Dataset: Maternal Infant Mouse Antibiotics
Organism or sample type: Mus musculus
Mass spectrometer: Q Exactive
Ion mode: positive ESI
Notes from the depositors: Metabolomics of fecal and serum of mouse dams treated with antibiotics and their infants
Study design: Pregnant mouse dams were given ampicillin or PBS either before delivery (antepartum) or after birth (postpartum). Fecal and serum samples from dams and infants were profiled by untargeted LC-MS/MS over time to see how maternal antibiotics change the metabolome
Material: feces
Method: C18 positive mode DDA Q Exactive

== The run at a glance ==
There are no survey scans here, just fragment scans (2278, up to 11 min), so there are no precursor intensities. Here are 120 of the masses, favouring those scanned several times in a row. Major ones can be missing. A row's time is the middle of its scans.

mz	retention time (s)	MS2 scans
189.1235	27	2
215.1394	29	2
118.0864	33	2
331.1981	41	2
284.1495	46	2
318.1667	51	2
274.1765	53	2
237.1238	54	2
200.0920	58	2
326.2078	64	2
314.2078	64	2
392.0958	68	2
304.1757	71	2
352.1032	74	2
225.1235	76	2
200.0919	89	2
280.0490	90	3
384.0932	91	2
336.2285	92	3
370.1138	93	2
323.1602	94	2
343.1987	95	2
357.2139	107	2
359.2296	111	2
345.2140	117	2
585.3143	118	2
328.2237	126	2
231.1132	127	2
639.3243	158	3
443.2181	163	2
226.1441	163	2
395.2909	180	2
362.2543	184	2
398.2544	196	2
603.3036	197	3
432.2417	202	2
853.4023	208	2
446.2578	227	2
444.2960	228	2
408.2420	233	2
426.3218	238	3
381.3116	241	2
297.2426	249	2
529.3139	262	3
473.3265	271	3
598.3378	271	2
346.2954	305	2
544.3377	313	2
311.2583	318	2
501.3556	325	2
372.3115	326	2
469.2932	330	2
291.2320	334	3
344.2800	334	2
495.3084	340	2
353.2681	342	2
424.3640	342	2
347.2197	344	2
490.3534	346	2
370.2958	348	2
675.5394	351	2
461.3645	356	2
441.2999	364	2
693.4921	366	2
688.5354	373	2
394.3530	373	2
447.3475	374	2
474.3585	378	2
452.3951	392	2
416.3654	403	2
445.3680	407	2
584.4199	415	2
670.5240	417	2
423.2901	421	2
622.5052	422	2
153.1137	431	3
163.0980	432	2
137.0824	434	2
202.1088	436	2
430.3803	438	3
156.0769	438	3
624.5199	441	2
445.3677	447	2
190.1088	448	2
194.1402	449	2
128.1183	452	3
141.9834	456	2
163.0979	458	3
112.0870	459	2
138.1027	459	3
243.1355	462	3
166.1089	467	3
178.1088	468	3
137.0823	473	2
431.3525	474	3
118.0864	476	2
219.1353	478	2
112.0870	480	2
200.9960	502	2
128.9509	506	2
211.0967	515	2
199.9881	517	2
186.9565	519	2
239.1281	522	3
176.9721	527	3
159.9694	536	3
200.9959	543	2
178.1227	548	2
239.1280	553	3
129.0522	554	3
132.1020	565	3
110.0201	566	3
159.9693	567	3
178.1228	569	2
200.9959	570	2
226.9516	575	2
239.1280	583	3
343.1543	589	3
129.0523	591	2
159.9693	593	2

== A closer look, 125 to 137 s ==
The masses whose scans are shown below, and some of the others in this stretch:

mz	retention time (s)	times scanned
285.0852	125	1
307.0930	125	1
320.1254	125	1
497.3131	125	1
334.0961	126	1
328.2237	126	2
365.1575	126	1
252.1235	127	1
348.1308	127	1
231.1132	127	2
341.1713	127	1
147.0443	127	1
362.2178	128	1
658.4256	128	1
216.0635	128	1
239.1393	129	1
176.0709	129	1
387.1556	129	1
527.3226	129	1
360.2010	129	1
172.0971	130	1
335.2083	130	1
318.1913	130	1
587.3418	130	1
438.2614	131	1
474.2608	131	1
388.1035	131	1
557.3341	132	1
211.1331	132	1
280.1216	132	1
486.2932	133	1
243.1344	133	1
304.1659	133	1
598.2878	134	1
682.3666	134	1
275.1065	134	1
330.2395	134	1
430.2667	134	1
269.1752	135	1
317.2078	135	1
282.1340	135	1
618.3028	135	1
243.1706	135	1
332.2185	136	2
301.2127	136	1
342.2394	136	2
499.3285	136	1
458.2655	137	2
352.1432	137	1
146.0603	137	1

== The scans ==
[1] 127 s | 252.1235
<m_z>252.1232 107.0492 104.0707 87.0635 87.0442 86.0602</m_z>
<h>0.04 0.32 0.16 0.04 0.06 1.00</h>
C13H18NO4+; most likely C13H17NO4 as [M+H]+. No structure assigned. Estimated probability 0.98. Likely class: Carboxylic acids and derivatives.
Peak formulas, by exact mass: 86.0602: C4H8NO+; 87.0442: C4H7O2+; 104.0707: C4H10NO2+; 107.0492: C7H7O+; 252.1232: precursor
Possible structures for C13H17NO4 [M+H]+ (probability): O=C(O)CCCNC(=O)CCc1ccc(O)cc1 (in silico), p=0.21; other, p=0.79

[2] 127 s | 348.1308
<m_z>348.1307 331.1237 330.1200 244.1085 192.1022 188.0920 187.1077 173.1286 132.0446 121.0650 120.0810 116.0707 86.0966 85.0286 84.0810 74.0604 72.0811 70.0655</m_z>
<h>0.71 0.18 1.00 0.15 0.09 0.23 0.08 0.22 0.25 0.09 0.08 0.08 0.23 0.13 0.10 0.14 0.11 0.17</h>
Ion formula probably C15H18N5O5+. Another ion of the same compound would help confirm this. Estimated probability 0.69.
Peak formulas, by exact mass: 70.0655: C4H8N+; 72.0811: C4H10N+; 74.0604: C3H8NO+; 84.0810: C5H10N+; 85.0286: C4H5O2+; 86.0966: C5H12N+; 116.0707: C5H10NO2+; 120.0810: C8H10N+; 121.0650: C8H9O+; 132.0446: C8H6NO+; 188.0920: C8H14NO4+; 192.1022: C11H14NO2+; 244.1085: C13H14N3O2+; 330.1200: C15H16N5O4+ (loss of H2O); 348.1307: precursor

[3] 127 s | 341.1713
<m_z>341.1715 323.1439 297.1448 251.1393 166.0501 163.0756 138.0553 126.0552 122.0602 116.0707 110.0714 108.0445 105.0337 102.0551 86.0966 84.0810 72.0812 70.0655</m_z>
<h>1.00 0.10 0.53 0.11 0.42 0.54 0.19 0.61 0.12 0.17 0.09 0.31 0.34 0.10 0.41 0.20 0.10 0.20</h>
Ion formula probably C16H25N2O6+. Estimated probability 0.50.
Peak formulas, by exact mass: 70.0655: C4H8N+; 72.0812: C4H10N+; 84.0810: C5H10N+; 86.0966: C5H12N+; 102.0551: C4H8NO2+; 105.0337: C7H5O+; 108.0445: C6H6NO+; 116.0707: C5H10NO2+; 122.0602: C7H8NO+; 126.0552: C6H8NO2+; 138.0553: C7H8NO2+; 163.0756: C10H11O2+; 166.0501: C8H8NO3+; 251.1393: C13H19N2O3+ (loss of C3H6O3); 297.1448: C14H21N2O5+ (loss of C2H4O); 341.1715: precursor

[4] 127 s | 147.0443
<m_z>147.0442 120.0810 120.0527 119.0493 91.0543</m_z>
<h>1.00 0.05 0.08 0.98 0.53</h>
The ion is C9H7O2+. Estimated probability 1.00.
Peak formulas, by exact mass: 91.0543: C7H7+ (loss of C2O2); 119.0493: C8H7O+ (loss of CO); 147.0442: precursor

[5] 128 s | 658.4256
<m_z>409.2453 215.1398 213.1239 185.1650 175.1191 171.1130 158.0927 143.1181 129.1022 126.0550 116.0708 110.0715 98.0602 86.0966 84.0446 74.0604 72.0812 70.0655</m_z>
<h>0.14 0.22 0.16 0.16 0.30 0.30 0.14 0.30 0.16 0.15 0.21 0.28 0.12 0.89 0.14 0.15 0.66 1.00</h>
C29H56N9O8+; most likely C29H55N9O8 as [M+H]+. No structure assigned. Estimated probability 0.95. Likely class: Polypeptides.
Peak formulas, by exact mass: 70.0655: C4H8N+; 72.0812: C4H10N+; 74.0604: C3H8NO+; 84.0446: C4H6NO+; 86.0966: C5H12N+; 98.0602: C5H8NO+; 110.0715: C5H8N3+; 116.0708: C5H10NO2+; 126.0550: C6H8NO2+; 129.1022: C6H13N2O+; 143.1181: C7H15N2O+; 158.0927: C6H12N3O2+; 171.1130: C8H15N2O2+; 175.1191: C6H15N4O2+; 185.1650: C10H21N2O+; 213.1239: C10H17N2O3+; 215.1398: C10H19N2O3+; 409.2453: C20H33N4O5+

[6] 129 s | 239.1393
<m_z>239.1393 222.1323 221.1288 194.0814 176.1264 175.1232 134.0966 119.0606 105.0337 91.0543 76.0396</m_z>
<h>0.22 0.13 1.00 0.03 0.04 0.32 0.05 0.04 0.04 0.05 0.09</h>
The ion is C12H19N2O3+. Estimated probability 0.99.
Peak formulas, by exact mass: 76.0396: C2H6NO2+; 91.0543: C7H7+; 134.0966: C9H12N+; 175.1232: C11H15N2+ (loss of CH2O2 + H2O); 221.1288: C12H17N2O2+ (loss of H2O); 239.1393: precursor

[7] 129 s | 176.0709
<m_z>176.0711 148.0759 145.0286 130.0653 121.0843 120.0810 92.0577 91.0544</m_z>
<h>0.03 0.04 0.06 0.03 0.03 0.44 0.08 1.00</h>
The ion is C10H10NO2+. Estimated probability 1.00.
Peak formulas, by exact mass: 91.0544: C7H7+ (loss of C3H3NO2); 120.0810: C8H10N+ (loss of C2O2); 145.0286: C9H5O2+ (loss of CH5N); 148.0759: C9H10NO+ (loss of CO); 176.0711: precursor

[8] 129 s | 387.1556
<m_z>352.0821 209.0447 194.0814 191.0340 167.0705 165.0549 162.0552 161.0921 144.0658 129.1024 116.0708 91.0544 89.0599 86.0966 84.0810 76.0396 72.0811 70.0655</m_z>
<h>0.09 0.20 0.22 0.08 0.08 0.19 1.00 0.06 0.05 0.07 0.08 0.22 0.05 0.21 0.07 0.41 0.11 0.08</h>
Ion formula probably C20H23N2O6+. Another ion of the same compound would help confirm this. Estimated probability 0.57.
Peak formulas, by exact mass: 70.0655: C4H8N+; 72.0811: C4H10N+; 76.0396: C2H6NO2+; 84.0810: C5H10N+; 86.0966: C5H12N+; 89.0599: C4H9O2+; 91.0544: C7H7+; 116.0708: C5H10NO2+; 129.1024: C6H13N2O+; 144.0658: C6H10NO3+; 161.0921: C6H13N2O3+; 162.0552: C9H8NO2+; 165.0549: C9H9O3+; 167.0705: C9H11O3+; 191.0340: C10H7O4+; 194.0814: C10H12NO3+; 209.0447: C10H9O5+

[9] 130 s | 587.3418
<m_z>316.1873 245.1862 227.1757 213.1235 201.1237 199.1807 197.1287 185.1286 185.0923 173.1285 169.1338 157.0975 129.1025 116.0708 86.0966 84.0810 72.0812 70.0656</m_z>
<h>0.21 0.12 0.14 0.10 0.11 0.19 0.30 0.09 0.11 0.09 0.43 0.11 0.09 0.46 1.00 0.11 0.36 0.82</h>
C26H47N6O9+; most likely C26H46N6O9 as [M+H]+. No structure assigned. Estimated probability 0.90. Likely class: Polypeptides.
Peak formulas, by exact mass: 70.0656: C4H8N+; 72.0812: C4H10N+; 84.0810: C5H10N+; 86.0966: C5H12N+; 116.0708: C5H10NO2+; 129.1025: C6H13N2O+; 157.0975: C7H13N2O2+; 169.1338: C9H17N2O+; 173.1285: C8H17N2O2+; 185.0923: C8H13N2O3+; 185.1286: C9H17N2O2+; 197.1287: C10H17N2O2+; 199.1807: C11H23N2O+; 201.1237: C9H17N2O3+; 213.1235: C10H17N2O3+; 227.1757: C12H23N2O2+; 245.1862: C12H25N2O3+; 316.1873: C14H26N3O5+

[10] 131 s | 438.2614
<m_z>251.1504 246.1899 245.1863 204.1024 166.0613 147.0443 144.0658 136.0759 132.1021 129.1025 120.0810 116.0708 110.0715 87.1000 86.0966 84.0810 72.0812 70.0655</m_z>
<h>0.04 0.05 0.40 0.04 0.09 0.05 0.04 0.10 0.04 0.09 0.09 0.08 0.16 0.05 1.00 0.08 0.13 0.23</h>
Fragments with one fitting formula: 136.0759 C8H10NO+, 129.1025 C6H13N2O+, 120.0810 C8H10N+, 116.0708 C5H10NO2+, 110.0715 C5H8N3+, 86.0966 C5H12N+, 84.0810 C5H10N+, 72.0812 C4H10N+, 70.0655 C4H8N+. Commonly read as 110.0715 (histidine immonium), 86.0966 (leucine or isoleucine immonium), 70.0655 (proline immonium), though other structures fit. No confident formula. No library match.

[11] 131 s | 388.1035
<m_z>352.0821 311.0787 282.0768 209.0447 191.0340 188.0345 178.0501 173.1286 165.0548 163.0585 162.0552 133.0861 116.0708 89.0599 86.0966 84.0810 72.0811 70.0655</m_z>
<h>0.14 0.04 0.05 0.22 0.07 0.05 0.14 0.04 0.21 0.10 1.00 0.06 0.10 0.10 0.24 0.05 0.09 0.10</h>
C19H18NO8+; most likely C19H17NO8 as [M+H]+. No structure assigned. Estimated probability 0.91.
Peak formulas, by exact mass: 70.0655: C4H8N+; 72.0811: C4H10N+; 84.0810: C5H10N+; 89.0599: C4H9O2+; 116.0708: C5H10NO2+; 162.0552: C9H8NO2+; 165.0548: C9H9O3+; 178.0501: C9H8NO3+; 188.0345: C10H6NO3+; 191.0340: C10H7O4+; 209.0447: C10H9O5+; 282.0768: C16H12NO4+; 352.0821: C19H14NO6+ (loss of 2 H2O)

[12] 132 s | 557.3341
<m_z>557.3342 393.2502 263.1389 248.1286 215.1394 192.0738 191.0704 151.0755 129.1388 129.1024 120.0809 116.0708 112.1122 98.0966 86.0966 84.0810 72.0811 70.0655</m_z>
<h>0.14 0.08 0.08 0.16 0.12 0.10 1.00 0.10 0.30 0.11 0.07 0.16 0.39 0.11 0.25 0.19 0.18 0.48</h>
C30H45N4O6+; most likely C30H44N4O6 as [M+H]+. No structure assigned. Estimated probability 0.79.
Peak formulas, by exact mass: 70.0655: C4H8N+; 72.0811: C4H10N+; 84.0810: C5H10N+; 86.0966: C5H12N+; 98.0966: C6H12N+; 112.1122: C7H14N+; 116.0708: C5H10NO2+; 120.0809: C8H10N+; 129.1024: C6H13N2O+; 129.1388: C7H17N2+; 151.0755: C9H11O2+; 191.0704: C11H11O3+; 215.1394: C10H19N2O3+; 248.1286: C14H18NO3+; 263.1389: C14H19N2O3+; 393.2502: C20H33N4O4+; 557.3342: precursor
Possible structures for C30H44N4O6 [M+H]+ (probability): COc1ccc(C=CC(=O)NCCCNCCCCN(CCCN)C(=O)CCc2ccc(O)c(O)c2)cc1OC (in silico), p=0.06; COc1ccc(C=CC(=O)NCCCNCCCCNCCCNC(=O)CCc2ccc(O)c(O)c2)cc1OC (in silico), p=0.05; other, p=0.89

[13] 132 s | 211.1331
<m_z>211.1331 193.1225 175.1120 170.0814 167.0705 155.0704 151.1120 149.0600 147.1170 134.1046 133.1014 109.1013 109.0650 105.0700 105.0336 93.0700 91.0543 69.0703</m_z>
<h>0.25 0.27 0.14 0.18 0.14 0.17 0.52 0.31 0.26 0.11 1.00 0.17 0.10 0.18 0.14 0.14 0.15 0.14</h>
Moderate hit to Jasmonic acid, C(C(=O)O)C1CCC(=O)C1CC=CCC; C12H18O3 as [M+H]+. The formula is firmer than the structure. Class: Fatty Acyls.
Peak formulas, by exact mass: 69.0703: C5H9+; 91.0543: C7H7+; 93.0700: C7H9+; 105.0700: C8H9+; 109.0650: C7H9O+; 109.1013: C8H13+; 133.1014: C10H13+ (loss of C2H6O3); 147.1170: C11H15+ (loss of CH2O2 + H2O); 151.1120: C10H15O+ (loss of C2H4O2); 155.0704: C8H11O3+ (loss of C4H8); 175.1120: C12H15O+ (loss of 2 H2O); 193.1225: C12H17O2+ (loss of H2O); 211.1331: precursor

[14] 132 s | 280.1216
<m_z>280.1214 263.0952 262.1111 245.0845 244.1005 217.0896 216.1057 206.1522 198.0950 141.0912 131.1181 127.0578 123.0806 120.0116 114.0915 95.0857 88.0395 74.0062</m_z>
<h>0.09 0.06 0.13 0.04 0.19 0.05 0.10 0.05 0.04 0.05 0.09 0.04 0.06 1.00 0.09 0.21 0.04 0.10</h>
C11H22NO5S+; most likely C11H21NO5S as [M+H]+. No structure assigned. Estimated probability 0.98. Likely class: Carboxylic acids and derivatives.
Peak formulas, by exact mass: 74.0062: C2H4NS+; 88.0395: C3H6NO2+; 95.0857: C7H11+; 114.0915: C6H12NO+; 120.0116: C3H6NO2S+; 123.0806: C8H11O+; 141.0912: C8H13O2+; 216.1057: C10H18NO2S+ (loss of CH2O2 + H2O); 217.0896: C10H17O3S+ (loss of CH5NO2); 244.1005: C11H18NO3S+ (loss of 2 H2O); 262.1111: C11H20NO4S+ (loss of H2O); 263.0952: C11H19O5S+ (loss of NH3); 280.1214: precursor
Possible structures for C11H21NO5S [M+H]+ (probability): CCCCCC(O)C(SCC(N)C(=O)O)C(=O)O (in silico), p=0.15; other, p=0.85

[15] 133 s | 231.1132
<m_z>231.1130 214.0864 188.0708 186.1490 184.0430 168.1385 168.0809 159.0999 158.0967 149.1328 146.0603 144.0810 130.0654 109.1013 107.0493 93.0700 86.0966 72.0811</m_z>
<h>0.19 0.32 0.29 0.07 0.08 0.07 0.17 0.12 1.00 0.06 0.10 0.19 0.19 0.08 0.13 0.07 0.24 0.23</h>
Tentatively Tetrahydroharman-3-carboxylic acid, CC1NC(C(=O)O)Cc2c1[nH]c1ccccc21 (C13H14N2O2, [M+H]+). Estimated probability 0.69. Likely class: Harmala alkaloids.
Peak formulas, by exact mass: 72.0811: C4H10N+; 93.0700: C7H9+; 107.0493: C7H7O+; 130.0654: C9H8N+; 144.0810: C10H10N+ (loss of C3H5NO2); 146.0603: C9H8NO+ (loss of C4H7NO); 158.0967: C11H12N+ (loss of C2H3NO2); 168.0809: C12H10N+ (loss of CH5NO2); 188.0708: C11H10NO2+ (loss of C2H5N); 214.0864: C13H12NO2+ (loss of NH3); 231.1130: precursor
Possible structures for C13H14N2O2 [M+H]+ (probability): Tetrahydroharman-3-carboxylic acid, CC1NC(C(=O)O)Cc2c1[nH]c1ccccc21, p=0.69; other, p=0.31

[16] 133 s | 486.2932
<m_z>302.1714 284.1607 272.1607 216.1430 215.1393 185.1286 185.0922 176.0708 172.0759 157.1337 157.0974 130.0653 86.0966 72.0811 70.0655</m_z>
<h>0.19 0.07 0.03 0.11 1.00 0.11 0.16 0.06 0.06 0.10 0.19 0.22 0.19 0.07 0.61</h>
C22H40N5O7+; most likely C22H39N5O7 as [M+H]+. No structure assigned. Estimated probability 0.99. Likely class: Polypeptides.
Peak formulas, by exact mass: 70.0655: C4H8N+; 72.0811: C4H10N+; 86.0966: C5H12N+; 130.0653: C9H8N+; 157.0974: C7H13N2O2+; 157.1337: C8H17N2O+; 172.0759: C11H10NO+; 176.0708: C10H10NO2+; 185.0922: C8H13N2O3+; 185.1286: C9H17N2O2+; 215.1393: C10H19N2O3+; 284.1607: C13H22N3O4+; 302.1714: C13H24N3O5+
Possible structures for C22H39N5O7 [M+H]+ (probability): CC(C)CC(NC(=O)C(C)N)C(=O)NC(CO)C(=O)N1CCCC1C(=O)NC(C(=O)O)C(C)C (in silico), p=0.06; CC(C)CC(N)C(=O)NC(C)C(=O)NC(CO)C(=O)N1CCCC1C(=O)NC(C(=O)O)C(C)C (in silico), p=0.06; other, p=0.88

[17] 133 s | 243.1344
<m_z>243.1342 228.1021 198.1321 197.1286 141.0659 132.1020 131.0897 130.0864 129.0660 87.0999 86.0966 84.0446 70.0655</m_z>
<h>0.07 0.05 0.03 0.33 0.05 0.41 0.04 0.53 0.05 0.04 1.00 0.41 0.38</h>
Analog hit: Pyroglutamylvaline | CC(C)C(NC(=O)C1CCC(=O)N1)C(=O)O | [M+H]+ | delta +14.0157 | +CH2. Formula C11H18N2O4, [M+H]+. Probably one more CH2 (methylated form or homolog); the site is not known. The scaffold is a hypothesis.
Peak formulas, by exact mass: 70.0655: C4H8N+; 84.0446: C4H6NO+; 86.0966: C5H12N+; 129.0660: C5H9N2O2+; 130.0864: C6H12NO2+; 132.1020: C6H14NO2+; 197.1286: C10H17N2O2+ (loss of CH2O2); 243.1342: precursor

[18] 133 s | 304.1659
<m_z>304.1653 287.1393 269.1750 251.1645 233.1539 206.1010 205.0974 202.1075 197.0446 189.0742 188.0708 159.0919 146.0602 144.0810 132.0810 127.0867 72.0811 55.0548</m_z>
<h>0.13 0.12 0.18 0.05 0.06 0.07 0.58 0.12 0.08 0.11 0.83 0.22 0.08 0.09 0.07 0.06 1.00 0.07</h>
C16H21N3O3, [M+H]+: Val-trp or an isomer (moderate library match). CC(C)C(N)C(=O)NC(Cc1c[nH]c2ccccc12)C(=O)O. Compound class: Carboxylic acids and derivatives.
Peak formulas, by exact mass: 55.0548: C4H7+; 72.0811: C4H10N+; 127.0867: C6H11N2O+; 132.0810: C9H10N+; 144.0810: C10H10N+; 146.0602: C9H8NO+; 159.0919: C10H11N2+; 188.0708: C11H10NO2+; 205.0974: C11H13N2O2+ (loss of C5H9NO); 287.1393: C16H19N2O3+ (loss of NH3); 304.1653: precursor

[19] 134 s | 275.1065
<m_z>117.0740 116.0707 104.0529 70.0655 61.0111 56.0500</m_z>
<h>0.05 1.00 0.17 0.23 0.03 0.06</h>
C11H19N2O4S+; most likely C11H18N2O4S as [M+H]+. No structure assigned. Estimated probability 1.00. Likely class: Carboxylic acids and derivatives.
Peak formulas, by exact mass: 56.0500: C3H6N+; 70.0655: C4H8N+; 104.0529: C4H10NS+; 116.0707: C5H10NO2+
Possible structures for C11H18N2O4S [M+H]+ (probability): CSCCC(NC=O)C(=O)N1CCCC1C(=O)O (in silico), p=0.23; other, p=0.77

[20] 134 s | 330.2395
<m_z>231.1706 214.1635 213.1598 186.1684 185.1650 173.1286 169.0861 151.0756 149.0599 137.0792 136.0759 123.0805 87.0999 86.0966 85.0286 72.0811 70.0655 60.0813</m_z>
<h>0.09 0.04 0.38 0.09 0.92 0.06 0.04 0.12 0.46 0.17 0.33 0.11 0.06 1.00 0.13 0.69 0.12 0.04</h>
C16H32N3O4+; most likely C16H31N3O4 as [M+H]+. No structure assigned. Estimated probability 0.96.
Peak formulas, by exact mass: 70.0655: C4H8N+; 72.0811: C4H10N+; 85.0286: C4H5O2+; 86.0966: C5H12N+; 123.0805: C8H11O+; 136.0759: C8H10NO+; 149.0599: C9H9O2+; 151.0756: C9H11O2+; 169.0861: C9H13O3+; 173.1286: C8H17N2O2+; 185.1650: C10H21N2O+; 213.1598: C11H21N2O2+; 231.1706: C11H23N2O3+ (loss of C5H9NO)
Possible structures for C16H31N3O4 [M+H]+ (probability): Leu-Val-Val, CC(C)CC(N)C(=O)NC(C(=O)NC(C(=O)O)C(C)C)C(C)C, p=0.11; Ile-Val-Val, CCC(C)C(N)C(=O)NC(C(=O)NC(C(=O)O)C(C)C)C(C)C, p=0.05; Val-Ile-Val, CCC(C)C(NC(=O)C(N)C(C)C)C(=O)NC(C(=O)O)C(C)C, p=0.05; Val-Leu-Val, CC(C)CC(NC(=O)C(N)C(C)C)C(=O)NC(C(=O)O)C(C)C, p=0.03; other, p=0.76

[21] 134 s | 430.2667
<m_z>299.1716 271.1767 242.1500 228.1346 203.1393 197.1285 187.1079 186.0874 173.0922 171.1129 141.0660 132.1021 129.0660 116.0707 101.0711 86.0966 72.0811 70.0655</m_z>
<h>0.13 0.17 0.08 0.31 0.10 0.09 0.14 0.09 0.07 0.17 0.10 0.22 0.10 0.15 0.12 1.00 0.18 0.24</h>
Ion formula probably C19H36N5O6+. Estimated probability 0.78.
Peak formulas, by exact mass: 70.0655: C4H8N+; 72.0811: C4H10N+; 86.0966: C5H12N+; 101.0711: C4H9N2O+; 116.0707: C5H10NO2+; 129.0660: C5H9N2O2+; 132.1021: C6H14NO2+; 141.0660: C6H9N2O2+; 171.1129: C8H15N2O2+; 173.0922: C7H13N2O3+; 186.0874: C7H12N3O3+; 187.1079: C8H15N2O3+; 197.1285: C10H17N2O2+; 203.1393: C9H19N2O3+; 228.1346: C10H18N3O3+; 242.1500: C11H20N3O3+; 271.1767: C12H23N4O3+; 299.1716: C13H23N4O4+

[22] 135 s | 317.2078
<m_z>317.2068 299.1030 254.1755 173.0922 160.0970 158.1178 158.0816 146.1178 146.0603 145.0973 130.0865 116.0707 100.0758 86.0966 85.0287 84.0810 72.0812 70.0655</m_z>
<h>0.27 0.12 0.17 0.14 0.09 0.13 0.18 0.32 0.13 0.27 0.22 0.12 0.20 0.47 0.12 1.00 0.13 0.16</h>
C15H29N2O5+; most likely C15H28N2O5 as [M+H]+. No structure assigned. Estimated probability 0.92.
Peak formulas, by exact mass: 70.0655: C4H8N+; 72.0812: C4H10N+; 84.0810: C5H10N+; 85.0287: C4H5O2+; 86.0966: C5H12N+; 100.0758: C5H10NO+; 116.0707: C5H10NO2+; 130.0865: C6H12NO2+; 145.0973: C6H13N2O2+; 146.0603: C9H8NO+; 146.1178: C7H16NO2+; 158.0816: C7H12NO3+; 158.1178: C8H16NO2+; 160.0970: C7H14NO3+; 173.0922: C7H13N2O3+; 254.1755: C14H24NO3+ (loss of CH5NO2); 317.2068: precursor
Possible structures for C15H28N2O5 [M+H]+ (probability): 9-[[(5S)-5-amino-5-carboxypentyl]amino]-9-oxononanoic acid, NC(CCCCNC(=O)CCCCCCCC(=O)O)C(=O)O, p=0.17; 9-[[(1S)-5-amino-1-carboxypentyl]amino]-9-oxononanoic acid, NCCCCC(NC(=O)CCCCCCCC(=O)O)C(=O)O (in silico), p=0.05; other, p=0.78

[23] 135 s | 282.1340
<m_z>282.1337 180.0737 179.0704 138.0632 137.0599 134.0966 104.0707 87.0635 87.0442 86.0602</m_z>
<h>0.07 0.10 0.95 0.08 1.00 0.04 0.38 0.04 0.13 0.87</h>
The ion is C14H20NO5+. Estimated probability 1.00.
Peak formulas, by exact mass: 86.0602: C4H8NO+; 87.0442: C4H7O2+; 104.0707: C4H10NO2+; 134.0966: C9H12N+; 137.0599: C8H9O2+; 179.0704: C10H11O3+; 282.1337: precursor

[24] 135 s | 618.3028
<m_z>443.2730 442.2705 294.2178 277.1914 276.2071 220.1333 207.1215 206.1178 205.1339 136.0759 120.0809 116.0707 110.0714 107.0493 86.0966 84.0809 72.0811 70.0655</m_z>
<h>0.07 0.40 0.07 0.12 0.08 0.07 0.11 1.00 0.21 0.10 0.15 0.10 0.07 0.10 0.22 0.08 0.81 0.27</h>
Ion formula probably C31H44N3O10+. Another ion of the same compound would help confirm this. Estimated probability 0.66.
Peak formulas, by exact mass: 70.0655: C4H8N+; 72.0811: C4H10N+; 84.0809: C5H10N+; 86.0966: C5H12N+; 107.0493: C7H7O+; 110.0714: C5H8N3+; 116.0707: C5H10NO2+; 120.0809: C8H10N+; 136.0759: C8H10NO+; 205.1339: C12H17N2O+; 206.1178: C12H16NO2+; 220.1333: C13H18NO2+; 276.2071: C16H26N3O+; 277.1914: C16H25N2O2+; 294.2178: C16H28N3O2+; 442.2705: C25H36N3O4+

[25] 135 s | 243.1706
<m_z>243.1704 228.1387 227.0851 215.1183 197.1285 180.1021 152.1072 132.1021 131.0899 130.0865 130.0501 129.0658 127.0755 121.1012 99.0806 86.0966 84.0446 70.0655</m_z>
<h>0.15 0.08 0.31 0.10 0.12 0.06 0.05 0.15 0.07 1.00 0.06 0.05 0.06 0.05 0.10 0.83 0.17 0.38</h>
C12H23N2O3+; most likely C12H22N2O3 as [M+H]+. No structure assigned. Estimated probability 0.92. Likely class: Carboxylic acids and derivatives.
Peak formulas, by exact mass: 70.0655: C4H8N+; 84.0446: C4H6NO+; 86.0966: C5H12N+; 99.0806: C6H11O+; 127.0755: C7H11O2+; 129.0658: C5H9N2O2+; 130.0501: C5H8NO3+; 130.0865: C6H12NO2+; 132.1021: C6H14NO2+; 152.1072: C9H14NO+ (loss of C3H9NO2); 180.1021: C10H14NO2+; 197.1285: C10H17N2O2+ (loss of C2H6O); 243.1704: precursor

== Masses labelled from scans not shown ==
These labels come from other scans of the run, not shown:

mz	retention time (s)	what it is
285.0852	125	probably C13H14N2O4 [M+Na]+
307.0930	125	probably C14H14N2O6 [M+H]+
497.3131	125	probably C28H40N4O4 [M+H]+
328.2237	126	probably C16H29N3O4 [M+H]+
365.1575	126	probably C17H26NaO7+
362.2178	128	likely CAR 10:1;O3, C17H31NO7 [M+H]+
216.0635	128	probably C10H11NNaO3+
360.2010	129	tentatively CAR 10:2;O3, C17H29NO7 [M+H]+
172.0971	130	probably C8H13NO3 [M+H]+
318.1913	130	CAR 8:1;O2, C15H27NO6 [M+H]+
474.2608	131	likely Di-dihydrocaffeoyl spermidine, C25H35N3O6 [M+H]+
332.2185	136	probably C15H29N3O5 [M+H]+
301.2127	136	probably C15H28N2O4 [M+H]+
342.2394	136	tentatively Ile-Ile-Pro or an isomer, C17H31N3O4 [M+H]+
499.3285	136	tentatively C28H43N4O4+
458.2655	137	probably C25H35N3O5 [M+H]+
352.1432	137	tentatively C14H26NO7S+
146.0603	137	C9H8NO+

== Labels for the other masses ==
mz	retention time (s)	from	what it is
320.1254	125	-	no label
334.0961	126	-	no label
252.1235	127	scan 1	probably C13H17NO4 [M+H]+
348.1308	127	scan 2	tentatively C15H18N5O5+
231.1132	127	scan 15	tentatively Tetrahydroharman-3-carboxylic acid, C13H14N2O2 [M+H]+
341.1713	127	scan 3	tentatively C16H25N2O6+
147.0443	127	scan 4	C9H7O2+
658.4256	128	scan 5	probably C29H55N9O8 [M+H]+
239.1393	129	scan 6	C12H19N2O3+
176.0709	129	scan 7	C10H10NO2+
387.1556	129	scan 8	tentatively C20H23N2O6+
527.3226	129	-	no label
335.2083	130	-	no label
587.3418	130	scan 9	probably C26H46N6O9 [M+H]+
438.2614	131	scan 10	no label
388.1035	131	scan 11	probably C19H17NO8 [M+H]+
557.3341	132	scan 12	probably C30H44N4O6 [M+H]+
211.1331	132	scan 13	tentatively Jasmonic acid or an isomer, C12H18O3 [M+H]+
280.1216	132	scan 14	probably C11H21NO5S [M+H]+
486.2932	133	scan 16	probably C22H39N5O7 [M+H]+
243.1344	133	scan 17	probably C11H18N2O4 [M+H]+
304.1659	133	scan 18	tentatively Val-trp or an isomer, C16H21N3O3 [M+H]+
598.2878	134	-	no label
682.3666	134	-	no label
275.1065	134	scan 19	probably C11H18N2O4S [M+H]+
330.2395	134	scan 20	probably C16H31N3O4 [M+H]+
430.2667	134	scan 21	tentatively C19H36N5O6+
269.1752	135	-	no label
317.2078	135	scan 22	probably C15H28N2O5 [M+H]+
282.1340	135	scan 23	C14H20NO5+
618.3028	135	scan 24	tentatively C31H44N3O10+
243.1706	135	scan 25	probably C12H22N2O3 [M+H]+